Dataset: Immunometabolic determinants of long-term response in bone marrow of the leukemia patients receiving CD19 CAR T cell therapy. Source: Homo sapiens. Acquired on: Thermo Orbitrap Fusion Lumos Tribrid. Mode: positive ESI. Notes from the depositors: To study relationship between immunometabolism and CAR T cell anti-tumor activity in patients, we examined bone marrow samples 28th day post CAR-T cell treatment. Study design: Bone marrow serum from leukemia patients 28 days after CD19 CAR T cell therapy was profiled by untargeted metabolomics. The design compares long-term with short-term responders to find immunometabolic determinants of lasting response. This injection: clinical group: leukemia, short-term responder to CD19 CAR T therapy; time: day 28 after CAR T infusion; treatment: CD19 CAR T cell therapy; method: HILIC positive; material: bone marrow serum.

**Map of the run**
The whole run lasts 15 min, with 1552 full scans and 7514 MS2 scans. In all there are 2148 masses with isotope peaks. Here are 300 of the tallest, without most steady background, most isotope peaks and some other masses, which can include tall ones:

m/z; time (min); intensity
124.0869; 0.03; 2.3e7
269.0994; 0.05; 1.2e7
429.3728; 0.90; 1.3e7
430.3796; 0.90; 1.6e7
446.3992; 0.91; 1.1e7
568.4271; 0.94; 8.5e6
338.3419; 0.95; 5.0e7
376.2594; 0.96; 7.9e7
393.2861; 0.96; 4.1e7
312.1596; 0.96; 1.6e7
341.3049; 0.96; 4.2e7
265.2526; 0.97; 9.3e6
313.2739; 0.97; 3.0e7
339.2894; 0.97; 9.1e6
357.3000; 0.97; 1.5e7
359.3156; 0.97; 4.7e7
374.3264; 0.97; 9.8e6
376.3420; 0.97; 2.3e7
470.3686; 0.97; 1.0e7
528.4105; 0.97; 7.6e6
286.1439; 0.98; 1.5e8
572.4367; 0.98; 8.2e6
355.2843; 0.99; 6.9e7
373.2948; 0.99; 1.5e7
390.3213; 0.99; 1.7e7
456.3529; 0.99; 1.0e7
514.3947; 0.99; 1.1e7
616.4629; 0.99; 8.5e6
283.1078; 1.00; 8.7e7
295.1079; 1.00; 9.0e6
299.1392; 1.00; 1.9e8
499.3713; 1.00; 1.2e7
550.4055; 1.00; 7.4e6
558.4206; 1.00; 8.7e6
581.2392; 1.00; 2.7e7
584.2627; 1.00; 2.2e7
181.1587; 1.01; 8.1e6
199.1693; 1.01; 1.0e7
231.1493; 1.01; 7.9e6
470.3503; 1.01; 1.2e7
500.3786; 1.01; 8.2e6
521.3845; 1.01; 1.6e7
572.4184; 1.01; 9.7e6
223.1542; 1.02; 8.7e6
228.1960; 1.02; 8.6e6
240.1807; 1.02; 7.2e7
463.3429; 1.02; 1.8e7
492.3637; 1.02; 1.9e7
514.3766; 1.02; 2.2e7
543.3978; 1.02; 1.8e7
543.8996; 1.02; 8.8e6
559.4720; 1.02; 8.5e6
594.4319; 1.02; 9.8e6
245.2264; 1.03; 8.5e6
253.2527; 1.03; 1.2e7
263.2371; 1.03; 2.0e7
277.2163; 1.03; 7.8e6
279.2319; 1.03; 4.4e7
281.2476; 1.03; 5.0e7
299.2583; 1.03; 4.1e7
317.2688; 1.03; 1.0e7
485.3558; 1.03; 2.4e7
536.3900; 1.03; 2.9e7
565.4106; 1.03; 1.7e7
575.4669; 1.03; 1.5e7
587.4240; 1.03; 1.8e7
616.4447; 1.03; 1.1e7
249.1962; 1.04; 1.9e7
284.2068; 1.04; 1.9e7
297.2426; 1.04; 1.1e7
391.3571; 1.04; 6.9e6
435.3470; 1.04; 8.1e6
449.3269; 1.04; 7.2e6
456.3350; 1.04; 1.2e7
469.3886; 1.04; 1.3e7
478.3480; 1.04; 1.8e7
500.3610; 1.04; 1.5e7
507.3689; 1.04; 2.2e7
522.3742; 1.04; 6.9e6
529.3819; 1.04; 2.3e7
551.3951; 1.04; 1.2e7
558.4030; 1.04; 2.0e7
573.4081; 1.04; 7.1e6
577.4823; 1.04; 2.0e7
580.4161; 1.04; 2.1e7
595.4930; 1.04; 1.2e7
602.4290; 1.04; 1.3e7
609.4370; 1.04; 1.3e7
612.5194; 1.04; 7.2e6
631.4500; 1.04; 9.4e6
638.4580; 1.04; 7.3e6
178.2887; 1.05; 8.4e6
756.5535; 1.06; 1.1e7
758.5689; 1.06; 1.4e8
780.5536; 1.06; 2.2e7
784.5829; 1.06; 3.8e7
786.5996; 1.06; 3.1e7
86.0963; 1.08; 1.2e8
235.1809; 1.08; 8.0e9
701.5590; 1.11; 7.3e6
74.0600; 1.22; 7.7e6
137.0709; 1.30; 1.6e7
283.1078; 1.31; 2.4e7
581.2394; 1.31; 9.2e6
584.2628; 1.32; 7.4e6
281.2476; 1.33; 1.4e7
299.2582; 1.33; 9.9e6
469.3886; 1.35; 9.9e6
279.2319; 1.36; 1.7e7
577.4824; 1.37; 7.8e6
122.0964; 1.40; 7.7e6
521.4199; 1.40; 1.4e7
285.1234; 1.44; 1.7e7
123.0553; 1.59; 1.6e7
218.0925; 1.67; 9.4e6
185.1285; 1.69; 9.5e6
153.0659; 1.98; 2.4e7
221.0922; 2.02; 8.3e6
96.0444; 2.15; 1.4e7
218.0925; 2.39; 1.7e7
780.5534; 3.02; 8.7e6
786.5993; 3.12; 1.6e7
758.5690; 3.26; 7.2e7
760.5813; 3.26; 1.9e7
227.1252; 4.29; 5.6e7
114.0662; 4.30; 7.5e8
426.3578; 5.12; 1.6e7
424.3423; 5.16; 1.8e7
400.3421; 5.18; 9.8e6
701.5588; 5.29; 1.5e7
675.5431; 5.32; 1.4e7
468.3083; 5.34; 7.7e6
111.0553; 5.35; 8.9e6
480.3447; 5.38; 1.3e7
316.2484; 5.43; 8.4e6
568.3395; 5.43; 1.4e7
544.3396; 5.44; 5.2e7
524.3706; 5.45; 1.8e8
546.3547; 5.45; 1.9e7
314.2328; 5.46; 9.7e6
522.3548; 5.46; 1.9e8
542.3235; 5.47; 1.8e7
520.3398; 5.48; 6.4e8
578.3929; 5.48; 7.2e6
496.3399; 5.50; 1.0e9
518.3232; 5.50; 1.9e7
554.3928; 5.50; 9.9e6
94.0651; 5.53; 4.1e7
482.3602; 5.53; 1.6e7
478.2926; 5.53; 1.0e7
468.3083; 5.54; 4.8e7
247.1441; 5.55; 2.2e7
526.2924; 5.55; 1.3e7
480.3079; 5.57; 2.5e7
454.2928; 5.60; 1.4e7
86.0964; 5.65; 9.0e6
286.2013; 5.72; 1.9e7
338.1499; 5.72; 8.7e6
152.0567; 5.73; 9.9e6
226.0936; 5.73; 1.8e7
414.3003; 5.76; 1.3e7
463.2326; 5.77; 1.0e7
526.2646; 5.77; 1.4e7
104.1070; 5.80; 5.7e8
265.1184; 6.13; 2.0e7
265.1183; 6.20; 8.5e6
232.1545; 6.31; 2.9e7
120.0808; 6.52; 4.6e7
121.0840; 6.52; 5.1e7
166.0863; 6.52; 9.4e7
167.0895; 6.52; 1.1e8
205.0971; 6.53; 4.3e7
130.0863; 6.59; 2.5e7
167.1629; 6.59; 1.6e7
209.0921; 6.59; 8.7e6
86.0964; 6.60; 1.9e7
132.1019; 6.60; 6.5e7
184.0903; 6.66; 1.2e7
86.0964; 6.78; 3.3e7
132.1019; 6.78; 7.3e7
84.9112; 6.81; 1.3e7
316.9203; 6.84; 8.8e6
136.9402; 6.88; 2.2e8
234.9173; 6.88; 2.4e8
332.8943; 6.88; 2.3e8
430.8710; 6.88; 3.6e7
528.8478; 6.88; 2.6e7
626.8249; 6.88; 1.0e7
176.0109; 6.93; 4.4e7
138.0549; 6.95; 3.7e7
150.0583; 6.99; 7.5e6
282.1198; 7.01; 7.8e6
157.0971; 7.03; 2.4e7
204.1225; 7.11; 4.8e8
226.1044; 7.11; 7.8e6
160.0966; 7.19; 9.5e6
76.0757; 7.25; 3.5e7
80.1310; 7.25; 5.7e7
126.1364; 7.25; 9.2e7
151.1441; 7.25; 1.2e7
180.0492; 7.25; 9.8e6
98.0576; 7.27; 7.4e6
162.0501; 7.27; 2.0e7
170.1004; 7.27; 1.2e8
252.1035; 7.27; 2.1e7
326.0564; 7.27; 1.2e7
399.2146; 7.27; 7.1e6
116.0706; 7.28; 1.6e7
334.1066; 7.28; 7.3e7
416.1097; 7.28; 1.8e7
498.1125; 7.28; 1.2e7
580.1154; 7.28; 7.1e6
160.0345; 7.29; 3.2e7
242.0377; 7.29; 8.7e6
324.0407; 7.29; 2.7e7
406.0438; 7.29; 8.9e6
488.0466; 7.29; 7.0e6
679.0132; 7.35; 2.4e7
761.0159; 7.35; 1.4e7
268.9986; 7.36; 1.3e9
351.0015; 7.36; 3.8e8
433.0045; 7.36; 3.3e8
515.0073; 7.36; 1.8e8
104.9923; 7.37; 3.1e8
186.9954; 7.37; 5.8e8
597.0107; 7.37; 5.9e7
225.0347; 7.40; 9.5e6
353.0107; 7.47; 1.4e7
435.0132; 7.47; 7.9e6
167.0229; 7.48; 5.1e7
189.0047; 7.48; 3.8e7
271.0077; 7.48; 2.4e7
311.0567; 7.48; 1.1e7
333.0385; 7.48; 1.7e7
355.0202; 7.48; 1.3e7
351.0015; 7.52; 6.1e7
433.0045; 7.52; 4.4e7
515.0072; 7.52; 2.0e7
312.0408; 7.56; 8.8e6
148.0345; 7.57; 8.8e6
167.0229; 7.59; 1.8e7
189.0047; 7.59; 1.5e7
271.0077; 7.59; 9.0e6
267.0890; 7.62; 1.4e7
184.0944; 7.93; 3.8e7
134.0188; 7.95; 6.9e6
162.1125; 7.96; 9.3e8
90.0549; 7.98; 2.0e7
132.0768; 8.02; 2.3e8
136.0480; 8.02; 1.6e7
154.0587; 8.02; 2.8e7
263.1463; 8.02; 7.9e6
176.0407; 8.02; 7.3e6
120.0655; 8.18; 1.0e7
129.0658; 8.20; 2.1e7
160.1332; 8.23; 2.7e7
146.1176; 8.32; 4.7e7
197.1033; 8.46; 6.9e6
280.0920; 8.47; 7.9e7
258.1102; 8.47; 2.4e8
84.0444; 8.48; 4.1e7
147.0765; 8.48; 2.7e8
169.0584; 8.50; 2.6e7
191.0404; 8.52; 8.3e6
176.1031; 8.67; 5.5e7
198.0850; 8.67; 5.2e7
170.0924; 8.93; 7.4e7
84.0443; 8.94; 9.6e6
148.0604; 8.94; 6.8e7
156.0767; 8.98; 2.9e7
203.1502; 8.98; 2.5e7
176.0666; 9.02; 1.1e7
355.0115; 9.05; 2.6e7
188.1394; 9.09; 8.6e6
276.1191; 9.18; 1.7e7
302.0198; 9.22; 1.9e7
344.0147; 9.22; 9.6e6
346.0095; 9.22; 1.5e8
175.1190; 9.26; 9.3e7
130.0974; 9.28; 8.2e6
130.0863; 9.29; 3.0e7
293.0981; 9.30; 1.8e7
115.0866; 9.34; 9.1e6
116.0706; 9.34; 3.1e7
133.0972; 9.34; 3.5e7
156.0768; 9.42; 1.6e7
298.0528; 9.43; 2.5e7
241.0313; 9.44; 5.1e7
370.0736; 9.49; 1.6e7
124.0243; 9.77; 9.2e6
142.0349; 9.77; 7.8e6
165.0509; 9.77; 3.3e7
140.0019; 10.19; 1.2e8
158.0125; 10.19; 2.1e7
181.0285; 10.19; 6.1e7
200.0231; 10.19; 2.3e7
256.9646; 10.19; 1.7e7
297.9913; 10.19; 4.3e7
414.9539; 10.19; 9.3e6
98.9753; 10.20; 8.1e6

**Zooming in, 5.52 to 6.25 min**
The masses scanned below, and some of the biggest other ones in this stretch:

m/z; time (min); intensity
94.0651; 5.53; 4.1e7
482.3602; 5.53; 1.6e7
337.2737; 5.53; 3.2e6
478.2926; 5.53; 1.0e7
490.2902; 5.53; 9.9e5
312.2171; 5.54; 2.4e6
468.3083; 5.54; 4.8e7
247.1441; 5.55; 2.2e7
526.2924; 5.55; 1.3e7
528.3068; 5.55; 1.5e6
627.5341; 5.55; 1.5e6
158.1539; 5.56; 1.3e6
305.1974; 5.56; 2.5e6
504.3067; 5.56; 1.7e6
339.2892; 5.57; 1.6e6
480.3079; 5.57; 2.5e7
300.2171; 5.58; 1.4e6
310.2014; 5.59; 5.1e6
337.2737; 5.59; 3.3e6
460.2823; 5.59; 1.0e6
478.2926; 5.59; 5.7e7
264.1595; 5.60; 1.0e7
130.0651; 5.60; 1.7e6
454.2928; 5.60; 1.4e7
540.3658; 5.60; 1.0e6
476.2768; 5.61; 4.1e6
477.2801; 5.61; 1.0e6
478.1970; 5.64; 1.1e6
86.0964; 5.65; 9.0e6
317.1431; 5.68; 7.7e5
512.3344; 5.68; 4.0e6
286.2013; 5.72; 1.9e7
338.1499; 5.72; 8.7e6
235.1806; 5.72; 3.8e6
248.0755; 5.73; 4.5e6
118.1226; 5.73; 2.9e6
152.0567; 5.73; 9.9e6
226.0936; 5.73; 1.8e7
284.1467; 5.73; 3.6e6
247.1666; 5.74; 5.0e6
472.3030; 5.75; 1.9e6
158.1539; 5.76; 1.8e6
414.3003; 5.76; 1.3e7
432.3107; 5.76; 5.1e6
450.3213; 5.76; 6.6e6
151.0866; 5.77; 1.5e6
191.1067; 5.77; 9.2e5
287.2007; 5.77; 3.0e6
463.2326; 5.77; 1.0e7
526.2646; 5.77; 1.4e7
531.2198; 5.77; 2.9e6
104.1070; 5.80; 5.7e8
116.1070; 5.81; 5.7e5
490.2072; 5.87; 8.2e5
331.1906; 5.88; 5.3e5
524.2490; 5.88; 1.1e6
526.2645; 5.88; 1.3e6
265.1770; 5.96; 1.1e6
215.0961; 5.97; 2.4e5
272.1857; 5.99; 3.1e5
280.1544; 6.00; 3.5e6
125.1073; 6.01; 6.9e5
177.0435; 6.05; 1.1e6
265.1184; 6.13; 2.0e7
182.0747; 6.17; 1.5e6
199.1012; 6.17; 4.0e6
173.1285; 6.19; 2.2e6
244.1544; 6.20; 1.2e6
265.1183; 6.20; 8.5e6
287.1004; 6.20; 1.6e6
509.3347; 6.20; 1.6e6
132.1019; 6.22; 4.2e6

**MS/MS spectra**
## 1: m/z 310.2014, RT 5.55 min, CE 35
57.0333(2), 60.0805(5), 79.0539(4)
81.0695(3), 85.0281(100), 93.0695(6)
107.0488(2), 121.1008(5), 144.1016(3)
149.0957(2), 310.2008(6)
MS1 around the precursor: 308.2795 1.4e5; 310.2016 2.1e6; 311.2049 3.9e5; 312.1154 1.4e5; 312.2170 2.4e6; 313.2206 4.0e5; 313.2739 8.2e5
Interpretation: Assigned ions: 93.0695 C7H9+, 85.0281 C4H5O2+. Composition C17H28NO4+; not identified further. Confidence 1.00.

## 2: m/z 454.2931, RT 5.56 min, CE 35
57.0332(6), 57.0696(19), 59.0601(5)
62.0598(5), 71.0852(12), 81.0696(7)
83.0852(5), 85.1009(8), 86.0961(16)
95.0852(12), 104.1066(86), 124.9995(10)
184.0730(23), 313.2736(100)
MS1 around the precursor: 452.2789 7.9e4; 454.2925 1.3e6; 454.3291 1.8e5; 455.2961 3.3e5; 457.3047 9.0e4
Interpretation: Fragment formulas: 313.2736 C19H37O3+, 184.0730 C5H15NO4P+, 104.1066 C5H14NO+, 86.0961 C5H12N+, 71.0852 C5H11+, 57.0696 C4H9+. Composition C21H45NO7P+; not identified further. Confidence 1.00.

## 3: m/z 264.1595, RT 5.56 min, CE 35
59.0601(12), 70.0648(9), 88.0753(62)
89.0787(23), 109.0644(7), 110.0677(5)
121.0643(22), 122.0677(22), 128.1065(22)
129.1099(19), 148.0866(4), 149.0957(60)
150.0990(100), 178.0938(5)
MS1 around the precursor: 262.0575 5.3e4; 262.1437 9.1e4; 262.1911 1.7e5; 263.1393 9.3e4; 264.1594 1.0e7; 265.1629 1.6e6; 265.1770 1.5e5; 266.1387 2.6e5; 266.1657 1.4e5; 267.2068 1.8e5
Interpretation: Likely formula C15H21NO3 ([M+H]+, ion C15H22NO3+). Much of the strong signal is not assigned to this ion.

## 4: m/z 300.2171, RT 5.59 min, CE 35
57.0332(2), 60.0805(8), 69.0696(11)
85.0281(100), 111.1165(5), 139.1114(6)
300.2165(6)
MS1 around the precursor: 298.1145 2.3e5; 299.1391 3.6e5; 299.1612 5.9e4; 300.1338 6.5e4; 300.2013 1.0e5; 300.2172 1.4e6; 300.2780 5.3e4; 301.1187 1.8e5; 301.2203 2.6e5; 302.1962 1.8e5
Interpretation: Peaks explained: 85.0281 C4H5O2+, 69.0696 C5H9+, 60.0805 C3H10N+. acylcarnitine; CAR 9:1; C16H29NO4; [M+H]+.

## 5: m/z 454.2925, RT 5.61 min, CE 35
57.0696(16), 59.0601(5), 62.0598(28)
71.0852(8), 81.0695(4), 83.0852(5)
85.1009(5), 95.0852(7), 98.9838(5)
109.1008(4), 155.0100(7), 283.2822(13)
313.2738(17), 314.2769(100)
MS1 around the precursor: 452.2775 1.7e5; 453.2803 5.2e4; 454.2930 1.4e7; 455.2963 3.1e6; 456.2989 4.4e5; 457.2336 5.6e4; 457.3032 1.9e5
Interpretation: Assigned ions: 62.0598 C2H8NO+, 57.0696 C4H9+. Composition C21H45NO7P+; not identified further.

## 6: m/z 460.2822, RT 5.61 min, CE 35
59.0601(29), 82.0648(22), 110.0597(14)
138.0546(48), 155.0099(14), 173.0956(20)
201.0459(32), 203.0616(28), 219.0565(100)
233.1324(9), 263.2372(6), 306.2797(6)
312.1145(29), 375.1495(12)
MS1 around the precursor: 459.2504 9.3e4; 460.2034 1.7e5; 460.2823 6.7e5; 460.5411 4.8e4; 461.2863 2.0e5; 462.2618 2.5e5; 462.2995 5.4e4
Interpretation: Ion formula probably C23H43NO6P+. This ion alone may not settle the call. Confidence 0.72.

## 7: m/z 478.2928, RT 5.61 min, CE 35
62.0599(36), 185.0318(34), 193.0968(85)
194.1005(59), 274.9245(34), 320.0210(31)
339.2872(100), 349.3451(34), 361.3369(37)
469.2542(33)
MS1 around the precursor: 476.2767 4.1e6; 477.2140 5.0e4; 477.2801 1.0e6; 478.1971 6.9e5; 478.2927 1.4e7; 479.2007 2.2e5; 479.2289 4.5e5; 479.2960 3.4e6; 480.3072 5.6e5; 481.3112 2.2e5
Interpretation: Composition C23H45NO7P+; not identified further. This scan alone may not settle the call. Much of the strong signal is not assigned to this ion.

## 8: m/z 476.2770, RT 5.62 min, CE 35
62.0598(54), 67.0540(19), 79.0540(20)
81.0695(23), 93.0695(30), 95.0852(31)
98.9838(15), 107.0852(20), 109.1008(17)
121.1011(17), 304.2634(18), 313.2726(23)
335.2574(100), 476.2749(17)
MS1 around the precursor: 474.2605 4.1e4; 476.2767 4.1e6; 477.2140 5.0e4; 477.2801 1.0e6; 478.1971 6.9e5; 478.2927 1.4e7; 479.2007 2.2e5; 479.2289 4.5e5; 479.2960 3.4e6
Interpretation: Fragments: 335.2574 C21H35O3+, 62.0598 C2H8NO+. Lipid LPE 18:3 (C23H42NO7P, [M+H]+); chains and positions are not fixed. Confidence 0.90.

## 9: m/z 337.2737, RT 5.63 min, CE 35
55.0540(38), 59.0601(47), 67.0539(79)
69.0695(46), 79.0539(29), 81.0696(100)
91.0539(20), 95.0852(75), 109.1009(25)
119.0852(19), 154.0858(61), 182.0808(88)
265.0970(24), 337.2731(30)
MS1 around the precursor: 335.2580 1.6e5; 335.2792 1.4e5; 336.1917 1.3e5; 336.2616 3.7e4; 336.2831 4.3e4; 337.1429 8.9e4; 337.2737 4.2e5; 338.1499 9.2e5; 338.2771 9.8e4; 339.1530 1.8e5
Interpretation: Fragment formulas: 81.0696 C6H9+, 67.0539 C5H7+. Likely the lipid MG 18:2 (C21H38O4, [M+H-H2O]+). Confidence 0.75.

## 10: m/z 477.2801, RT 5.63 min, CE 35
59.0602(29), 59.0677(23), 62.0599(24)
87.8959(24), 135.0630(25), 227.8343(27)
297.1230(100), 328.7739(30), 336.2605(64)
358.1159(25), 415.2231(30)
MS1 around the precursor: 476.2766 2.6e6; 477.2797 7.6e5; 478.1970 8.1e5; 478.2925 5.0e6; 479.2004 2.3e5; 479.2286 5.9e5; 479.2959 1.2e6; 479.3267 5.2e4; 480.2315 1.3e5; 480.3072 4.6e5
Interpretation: Mass differences fit C2H8NO4P to 336.2605. Ion formula probably C23H43NO7P+. The selected precursor is its M+1 isotope peak.

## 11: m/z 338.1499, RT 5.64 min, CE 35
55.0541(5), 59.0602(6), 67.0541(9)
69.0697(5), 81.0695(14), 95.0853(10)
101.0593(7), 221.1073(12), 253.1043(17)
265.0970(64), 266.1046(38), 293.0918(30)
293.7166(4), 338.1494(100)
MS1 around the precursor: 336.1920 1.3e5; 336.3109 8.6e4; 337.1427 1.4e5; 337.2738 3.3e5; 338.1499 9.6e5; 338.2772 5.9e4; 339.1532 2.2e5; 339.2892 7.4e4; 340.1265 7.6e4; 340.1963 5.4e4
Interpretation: Mass differences fit C2H7N to 293.0918. Fragment formulas: 293.0918 C17H13N2O3+, 265.0970 C16H13N2O2+, 221.1073 C15H13N2+, 95.0853 C7H11+, 81.0695 C6H9+, 67.0541 C5H7+. [M+H]+ of C19H19N3O3; best candidate, uncertain: Zolpidem carboxylic acid, Cc1ccc2nc(-c3ccc(C(=O)O)cc3)c(CC(=O)N(C)C)n2c1. Confidence 0.54.
Structure candidates for C19H19N3O3 [M+H]+, most likely first: Zolpidem carboxylic acid, Cc1ccc2nc(-c3ccc(C(=O)O)cc3)c(CC(=O)N(C)C)n2c1 54%; Cc1ccc(-c2nc3ccc(C(=O)O)cn3c2CC(=O)N(C)C)cc1 9%; not listed 37%

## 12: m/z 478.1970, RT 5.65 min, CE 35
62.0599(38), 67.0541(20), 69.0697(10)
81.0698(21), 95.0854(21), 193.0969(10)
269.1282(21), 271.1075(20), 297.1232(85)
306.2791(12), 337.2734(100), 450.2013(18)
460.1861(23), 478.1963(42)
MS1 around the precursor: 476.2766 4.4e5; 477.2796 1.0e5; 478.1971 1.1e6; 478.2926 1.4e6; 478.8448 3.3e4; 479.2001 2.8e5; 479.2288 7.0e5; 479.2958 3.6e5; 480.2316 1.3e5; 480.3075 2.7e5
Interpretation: Ion formula probably C26H28N3O6+. The call may need more than this one scan. Confidence 0.68. The spectrum may be mixed.

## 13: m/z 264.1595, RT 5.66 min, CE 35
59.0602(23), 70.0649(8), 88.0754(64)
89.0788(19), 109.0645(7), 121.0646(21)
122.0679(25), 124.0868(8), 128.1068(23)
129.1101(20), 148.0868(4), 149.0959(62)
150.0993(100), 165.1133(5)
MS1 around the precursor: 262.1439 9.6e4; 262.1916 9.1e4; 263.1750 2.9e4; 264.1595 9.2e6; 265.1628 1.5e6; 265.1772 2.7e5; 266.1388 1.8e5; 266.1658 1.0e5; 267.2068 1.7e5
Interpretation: Fragments: 149.0959 C10H13O+, 128.1068 C7H14NO+, 88.0754 C4H10NO+. Likely formula C15H21NO3 ([M+H]+, ion C15H22NO3+). Much of the strong signal is not assigned to this ion.

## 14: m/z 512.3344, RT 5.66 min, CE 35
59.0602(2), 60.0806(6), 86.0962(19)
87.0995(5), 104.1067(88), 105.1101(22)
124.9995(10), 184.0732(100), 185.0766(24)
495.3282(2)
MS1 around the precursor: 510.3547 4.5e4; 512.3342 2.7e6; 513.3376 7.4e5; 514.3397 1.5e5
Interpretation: Assigned product ions: 184.0732 C5H15NO4P+, 104.1067 C5H14NO+, 86.0962 C5H12N+. Tentatively the lipid LPC 16:0;O (C24H50NO8P, [M+H]+). Confidence 0.98.

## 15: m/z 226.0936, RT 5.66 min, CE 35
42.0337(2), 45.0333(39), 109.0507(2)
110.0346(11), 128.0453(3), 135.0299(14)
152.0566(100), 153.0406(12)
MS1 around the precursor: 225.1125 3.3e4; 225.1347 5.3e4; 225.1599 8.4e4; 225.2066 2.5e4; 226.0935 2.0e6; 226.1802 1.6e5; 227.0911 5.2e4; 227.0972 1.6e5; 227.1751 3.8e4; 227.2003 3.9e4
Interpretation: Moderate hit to Acyclovir, Nc1nc2c(ncn2COCCO)c(=O)[nH]1; C8H11N5O3 as [M+H]+. The formula is firmer than the structure.

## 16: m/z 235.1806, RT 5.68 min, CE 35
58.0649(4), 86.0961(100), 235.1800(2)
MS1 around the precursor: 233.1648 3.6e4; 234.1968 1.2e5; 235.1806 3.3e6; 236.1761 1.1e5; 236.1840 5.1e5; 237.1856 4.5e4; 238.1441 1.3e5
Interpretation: Likely formula C14H22N2O ([M+H]+, ion C14H23N2O+). Confidence 0.89.

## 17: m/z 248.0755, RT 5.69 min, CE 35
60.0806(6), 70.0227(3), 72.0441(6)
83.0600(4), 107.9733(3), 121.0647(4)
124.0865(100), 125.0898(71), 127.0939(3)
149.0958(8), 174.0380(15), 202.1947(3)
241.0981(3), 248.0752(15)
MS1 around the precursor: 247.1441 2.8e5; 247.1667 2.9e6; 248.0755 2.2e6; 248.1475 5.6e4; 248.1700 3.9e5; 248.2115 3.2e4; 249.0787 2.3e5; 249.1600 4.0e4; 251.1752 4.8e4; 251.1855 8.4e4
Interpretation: Elutes with scan 15, and together they fit one molecule, C8H11N5O3, as [M+H]+ there and [M+Na]+ here. Peaks explained: 174.0380 C5H5N5NaO+, 124.0865 C6H10N3+, 72.0441 C3H6NO+. [M+Na]+ of C8H11N5O3; best candidate, uncertain: Acyclovir, Nc1nc(O)c2ncn(COCCO)c2n1. Confidence 0.67.
Structure candidates for C8H11N5O3 [M+Na]+, most likely first: Acyclovir, Nc1nc(O)c2ncn(COCCO)c2n1 67%; not listed 33%

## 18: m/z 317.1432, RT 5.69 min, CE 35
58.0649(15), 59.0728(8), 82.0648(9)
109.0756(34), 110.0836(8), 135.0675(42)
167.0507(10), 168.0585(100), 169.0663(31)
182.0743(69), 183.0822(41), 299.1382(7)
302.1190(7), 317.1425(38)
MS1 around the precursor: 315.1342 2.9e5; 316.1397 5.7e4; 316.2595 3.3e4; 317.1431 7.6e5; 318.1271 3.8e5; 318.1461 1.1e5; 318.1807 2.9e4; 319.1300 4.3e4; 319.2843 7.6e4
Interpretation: Ranked ion formulas (unconfirmed): C16H21N4OS+ 0.55. The first would be C16H20N4OS as [M+H]+. Under C16H21N4OS+: fragments: 182.0743 C8H12N3S+, 168.0585 C7H10N3S+, 109.0756 C6H9N2+, 58.0649 C3H8N+.

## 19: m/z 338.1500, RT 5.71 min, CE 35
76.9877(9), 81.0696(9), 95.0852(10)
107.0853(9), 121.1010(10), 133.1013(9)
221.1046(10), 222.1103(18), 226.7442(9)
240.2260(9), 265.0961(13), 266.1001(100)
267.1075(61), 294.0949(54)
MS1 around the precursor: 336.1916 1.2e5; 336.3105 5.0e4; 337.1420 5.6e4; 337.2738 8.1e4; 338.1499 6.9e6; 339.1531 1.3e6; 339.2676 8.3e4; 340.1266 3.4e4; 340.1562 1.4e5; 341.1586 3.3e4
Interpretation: Assigned product ions: 265.0961 C16H13N2O2+, 121.1010 C9H13+, 107.0853 C8H11+, 95.0852 C7H11+. Composition C19H20N3O3+; not identified further. Much of the strong signal is not assigned to this ion.

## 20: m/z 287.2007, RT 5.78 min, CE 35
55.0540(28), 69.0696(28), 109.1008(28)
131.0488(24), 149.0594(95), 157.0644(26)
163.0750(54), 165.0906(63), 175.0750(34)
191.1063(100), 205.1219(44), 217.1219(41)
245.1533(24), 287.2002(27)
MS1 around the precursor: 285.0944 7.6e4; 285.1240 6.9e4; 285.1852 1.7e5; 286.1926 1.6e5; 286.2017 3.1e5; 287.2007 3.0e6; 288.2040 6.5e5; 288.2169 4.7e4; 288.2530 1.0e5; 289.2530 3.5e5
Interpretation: Assigned ions: 191.1063 C12H15O2+, 165.0906 C10H13O2+, 163.0750 C10H11O2+, 149.0594 C9H9O2+. Composition C19H27O2+; not identified further. Confidence 0.99.

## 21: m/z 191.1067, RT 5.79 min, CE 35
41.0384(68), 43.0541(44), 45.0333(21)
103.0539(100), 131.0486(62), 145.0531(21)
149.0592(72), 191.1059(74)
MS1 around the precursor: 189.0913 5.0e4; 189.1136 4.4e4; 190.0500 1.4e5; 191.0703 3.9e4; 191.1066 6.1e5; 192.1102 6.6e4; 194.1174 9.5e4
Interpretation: Elutes with scan 20, whose fragments include this mass, so it may be a piece broken off in the ion source. Going by this scan only: Fragments: 149.0592 C9H9O2+, 103.0539 C8H7+, 41.0384 C3H5+. Composition C12H15O2+; not identified further. Confidence 0.99.

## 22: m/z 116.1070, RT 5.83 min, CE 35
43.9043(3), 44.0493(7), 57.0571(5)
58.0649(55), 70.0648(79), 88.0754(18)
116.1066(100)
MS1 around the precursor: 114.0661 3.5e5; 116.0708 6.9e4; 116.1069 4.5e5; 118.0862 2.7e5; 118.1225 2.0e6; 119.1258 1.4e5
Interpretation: Fragments: 70.0648 C4H8N+, 58.0649 C3H8N+. Composition C6H14NO+; not identified further. Confidence 1.00.

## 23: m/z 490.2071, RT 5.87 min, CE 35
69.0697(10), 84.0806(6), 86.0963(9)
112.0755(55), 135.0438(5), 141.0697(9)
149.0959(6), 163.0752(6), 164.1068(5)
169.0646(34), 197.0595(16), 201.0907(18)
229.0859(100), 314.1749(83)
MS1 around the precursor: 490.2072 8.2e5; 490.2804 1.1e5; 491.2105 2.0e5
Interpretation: Peaks explained: 314.1749 C19H24NO3+, 229.0859 C14H13O3+, 169.0646 C12H9O+, 112.0755 C6H10NO+. Ion formula probably C25H32NO9+. Confidence 0.89. Class: Organooxygen compounds.

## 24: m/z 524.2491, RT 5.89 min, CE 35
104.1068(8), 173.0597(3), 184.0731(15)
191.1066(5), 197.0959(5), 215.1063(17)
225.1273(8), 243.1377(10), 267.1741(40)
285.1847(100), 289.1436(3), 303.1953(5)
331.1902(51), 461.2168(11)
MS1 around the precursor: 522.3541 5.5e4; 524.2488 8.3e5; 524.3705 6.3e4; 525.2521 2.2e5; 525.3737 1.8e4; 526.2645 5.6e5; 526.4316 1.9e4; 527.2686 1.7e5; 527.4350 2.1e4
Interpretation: Fragment formulas: 331.1902 C20H27O4+, 285.1847 C19H25O2+, 267.1741 C19H23O+, 215.1063 C14H15O2+. Likely formula C26H34O10 ([M+NH4]+, ion C26H38NO10+). Confidence 0.97.

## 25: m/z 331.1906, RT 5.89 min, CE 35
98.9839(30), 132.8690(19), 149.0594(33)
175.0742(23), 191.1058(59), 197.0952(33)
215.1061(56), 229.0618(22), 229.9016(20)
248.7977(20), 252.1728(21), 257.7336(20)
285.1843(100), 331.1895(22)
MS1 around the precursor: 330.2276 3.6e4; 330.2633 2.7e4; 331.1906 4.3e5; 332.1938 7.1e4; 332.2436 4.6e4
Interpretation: Elutes with scan 24, which has this ion among its fragments, so it may be a piece formed before the scan. Going by this scan only: Mass differences fit CH2O2 to 285.1843. Assigned ions: 285.1843 C19H25O2+, 215.1061 C14H15O2+, 191.1058 C12H15O2+. [M+H]+ of C20H26O4; a weak lead is Carnosol, CC(C)c1cc2c(c(O)c1O)C13CCCC(C)(C)C1CC2OC3=O or something close to it. Confidence 0.56.
Structure candidates for C20H26O4 [M+H]+, most likely first: Carnosol, CC(C)c1cc2c(c(O)c1O)C13CCCC(C)(C)C1CC2OC3=O 34%; CC(C)c1cc(O)c2c(c1O)C1CC3C(C)(C)CCCC23C(=O)O1 8%; not listed 58%

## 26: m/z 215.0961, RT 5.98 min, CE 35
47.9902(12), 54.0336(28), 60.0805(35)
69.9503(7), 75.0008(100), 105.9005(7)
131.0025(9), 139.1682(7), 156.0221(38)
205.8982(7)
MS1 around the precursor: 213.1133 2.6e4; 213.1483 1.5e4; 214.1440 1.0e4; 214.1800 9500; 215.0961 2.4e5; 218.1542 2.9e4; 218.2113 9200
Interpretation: Mass differences fit C3H9N to 156.0221. Fragment formulas: 156.0221 C5H6N3OS+, 60.0805 C3H10N+. Likely formula C8H14N4OS ([M+H]+, ion C8H15N4OS+). Confidence 0.82.

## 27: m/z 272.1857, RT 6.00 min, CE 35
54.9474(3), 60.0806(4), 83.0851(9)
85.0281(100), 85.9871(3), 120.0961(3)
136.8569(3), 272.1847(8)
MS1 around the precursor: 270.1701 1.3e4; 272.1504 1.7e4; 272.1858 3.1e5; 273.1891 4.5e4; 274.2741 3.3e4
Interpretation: Assigned ions: 85.0281 C4H5O2+, 83.0851 C6H11+. Composition C14H26NO4+; not identified further. Confidence 1.00.

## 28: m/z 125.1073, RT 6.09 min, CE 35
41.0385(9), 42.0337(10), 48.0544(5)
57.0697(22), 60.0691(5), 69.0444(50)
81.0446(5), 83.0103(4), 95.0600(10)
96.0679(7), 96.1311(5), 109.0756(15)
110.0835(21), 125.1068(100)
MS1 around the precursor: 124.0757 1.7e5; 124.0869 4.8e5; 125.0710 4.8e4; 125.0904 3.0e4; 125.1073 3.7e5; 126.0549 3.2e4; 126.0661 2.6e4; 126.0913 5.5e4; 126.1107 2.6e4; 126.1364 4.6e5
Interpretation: Fragment formulas: 109.0756 C6H9N2+, 69.0444 C3H5N2+, 57.0697 C4H9+, 42.0337 C2H4N+. Composition C7H13N2+; not identified further. Confidence 1.00.

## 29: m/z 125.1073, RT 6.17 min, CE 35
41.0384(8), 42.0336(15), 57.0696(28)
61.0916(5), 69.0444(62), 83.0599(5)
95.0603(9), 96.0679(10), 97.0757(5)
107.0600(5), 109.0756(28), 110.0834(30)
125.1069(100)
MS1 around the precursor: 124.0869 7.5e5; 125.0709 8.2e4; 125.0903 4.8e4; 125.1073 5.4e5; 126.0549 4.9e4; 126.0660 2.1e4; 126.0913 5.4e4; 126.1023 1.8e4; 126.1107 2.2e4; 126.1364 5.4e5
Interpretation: Assigned product ions: 109.0756 C6H9N2+, 69.0444 C3H5N2+, 57.0696 C4H9+, 42.0336 C2H4N+. Composition C7H13N2+; not identified further. Confidence 1.00.

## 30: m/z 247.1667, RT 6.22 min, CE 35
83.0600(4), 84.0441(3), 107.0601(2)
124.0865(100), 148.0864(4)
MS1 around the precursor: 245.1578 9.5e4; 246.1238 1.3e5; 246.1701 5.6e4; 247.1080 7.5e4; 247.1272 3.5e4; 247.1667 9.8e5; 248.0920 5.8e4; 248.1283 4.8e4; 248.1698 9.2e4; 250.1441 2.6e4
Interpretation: Composition C12H19N6+; not identified further. This ion alone may not settle the call. Confidence 0.92.

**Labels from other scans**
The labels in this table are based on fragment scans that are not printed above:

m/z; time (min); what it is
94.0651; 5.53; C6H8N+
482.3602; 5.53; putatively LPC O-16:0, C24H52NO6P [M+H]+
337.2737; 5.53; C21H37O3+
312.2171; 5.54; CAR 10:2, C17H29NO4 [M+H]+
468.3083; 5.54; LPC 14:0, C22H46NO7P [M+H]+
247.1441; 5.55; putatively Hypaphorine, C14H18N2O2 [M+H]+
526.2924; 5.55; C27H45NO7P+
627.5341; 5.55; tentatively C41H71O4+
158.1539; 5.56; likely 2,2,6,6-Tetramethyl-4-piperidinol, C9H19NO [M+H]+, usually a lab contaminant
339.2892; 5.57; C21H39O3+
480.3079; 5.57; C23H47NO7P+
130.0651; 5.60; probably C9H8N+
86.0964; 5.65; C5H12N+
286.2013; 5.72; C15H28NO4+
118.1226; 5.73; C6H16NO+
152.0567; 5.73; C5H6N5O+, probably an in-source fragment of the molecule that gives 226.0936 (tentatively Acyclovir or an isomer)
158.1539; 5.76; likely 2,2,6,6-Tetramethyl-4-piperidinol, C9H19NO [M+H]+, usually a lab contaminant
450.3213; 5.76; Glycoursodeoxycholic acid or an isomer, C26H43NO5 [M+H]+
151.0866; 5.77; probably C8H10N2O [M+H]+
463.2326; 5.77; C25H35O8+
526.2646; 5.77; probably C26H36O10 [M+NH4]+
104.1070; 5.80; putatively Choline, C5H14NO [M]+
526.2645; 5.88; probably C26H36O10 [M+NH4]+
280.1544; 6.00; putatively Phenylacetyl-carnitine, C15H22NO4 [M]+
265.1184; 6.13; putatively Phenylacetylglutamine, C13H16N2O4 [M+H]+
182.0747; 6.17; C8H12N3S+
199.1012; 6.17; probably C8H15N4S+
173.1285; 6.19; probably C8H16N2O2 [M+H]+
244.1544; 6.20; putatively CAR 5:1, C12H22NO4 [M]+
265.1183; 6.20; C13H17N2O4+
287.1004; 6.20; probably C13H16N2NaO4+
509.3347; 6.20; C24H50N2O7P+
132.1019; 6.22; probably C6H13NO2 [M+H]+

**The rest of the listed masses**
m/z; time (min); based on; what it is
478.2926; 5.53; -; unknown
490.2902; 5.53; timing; probably [M+Na]+ of the molecule that gives 468.3083 (LPC 14:0)
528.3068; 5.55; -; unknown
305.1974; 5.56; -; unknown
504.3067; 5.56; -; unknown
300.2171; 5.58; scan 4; CAR 9:1, C16H29NO4 [M+H]+
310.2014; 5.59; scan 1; C17H28NO4+
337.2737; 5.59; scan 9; likely MG 18:2, C21H38O4 [M+H-H2O]+
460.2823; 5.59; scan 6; tentatively C23H43NO6P+
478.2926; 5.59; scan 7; probably C23H45NO7P+ (the spectrum may be mixed)
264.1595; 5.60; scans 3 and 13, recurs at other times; probably C15H21NO3 [M+H]+ (the spectrum may be mixed) (perhaps background, or a peak's tail)
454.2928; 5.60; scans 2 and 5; C21H45NO7P+
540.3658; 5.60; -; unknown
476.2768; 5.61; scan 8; LPE 18:3, C23H42NO7P [M+H]+
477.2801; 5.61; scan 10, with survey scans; probably an isotope peak of 476.2768
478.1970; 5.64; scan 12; tentatively C26H28N3O6+ (the spectrum may be mixed)
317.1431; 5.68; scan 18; unknown
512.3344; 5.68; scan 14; tentatively LPC 16:0;O, C24H50NO8P [M+H]+
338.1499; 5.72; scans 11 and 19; tentatively Zolpidem carboxylic acid, C19H19N3O3 [M+H]+
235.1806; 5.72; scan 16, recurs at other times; probably C14H22N2O [M+H]+ (perhaps background, or a peak's tail)
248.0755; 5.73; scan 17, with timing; probably [M+Na]+ of the molecule that gives 226.0936 (tentatively Acyclovir or an isomer)
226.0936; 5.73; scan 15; tentatively Acyclovir or an isomer, C8H11N5O3 [M+H]+
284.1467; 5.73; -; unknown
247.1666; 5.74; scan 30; probably C12H19N6+
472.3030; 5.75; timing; probably [M+Na]+ of the molecule that gives 450.3213 (Glycoursodeoxycholic acid or an isomer)
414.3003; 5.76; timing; probably [M+H-2H2O]+ of the molecule that gives 450.3213 (Glycoursodeoxycholic acid or an isomer)
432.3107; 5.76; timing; probably [M+H-H2O]+ of the molecule that gives 450.3213 (Glycoursodeoxycholic acid or an isomer)
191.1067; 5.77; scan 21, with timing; C12H15O2+, probably an in-source fragment of the molecule that gives 287.2007 (C19H27O2+)
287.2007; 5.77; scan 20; C19H27O2+
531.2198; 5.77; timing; probably [M+Na]+ of the molecule that gives 526.2646 (C26H36O10)
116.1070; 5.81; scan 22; C6H14NO+
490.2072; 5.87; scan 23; tentatively C25H32NO9+
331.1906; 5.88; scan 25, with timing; tentatively Carnosol or an isomer, C20H26O4 [M+H]+, though it may just be an in-source fragment of the molecule that gives 524.2490 (C26H34O10)
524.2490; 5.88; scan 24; probably C26H34O10 [M+NH4]+
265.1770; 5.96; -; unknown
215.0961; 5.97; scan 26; probably C8H14N4OS [M+H]+
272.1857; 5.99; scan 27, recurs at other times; C14H26NO4+ (perhaps background, or a peak's tail)
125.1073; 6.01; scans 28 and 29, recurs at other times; C7H13N2+ (perhaps background, or a peak's tail)
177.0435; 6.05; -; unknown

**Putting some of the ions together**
- At 5.54 min, 2 masses probably come from one molecule, LPC 14:0 (C22H46NO7P): 468.3083 [M+H]+ and 490.2902 [M+Na]+.
- At 5.73 min, 3 masses probably come from one molecule, tentatively Acyclovir or an isomer (C8H11N5O3): 226.0936 [M+H]+, 248.0755 [M+Na]+ and 152.0567 fragment.
- At 5.76 min, 4 masses probably come from one molecule, Glycoursodeoxycholic acid or an isomer (C26H43NO5): 450.3213 [M+H]+, 472.3030 [M+Na]+, 432.3107 [M+H-H2O]+ and 414.3003 [M+H-2H2O]+.
- At 5.77 min, 2 masses probably come from one molecule, C26H36O10: 526.2646 [M+NH4]+ and 531.2198 [M+Na]+.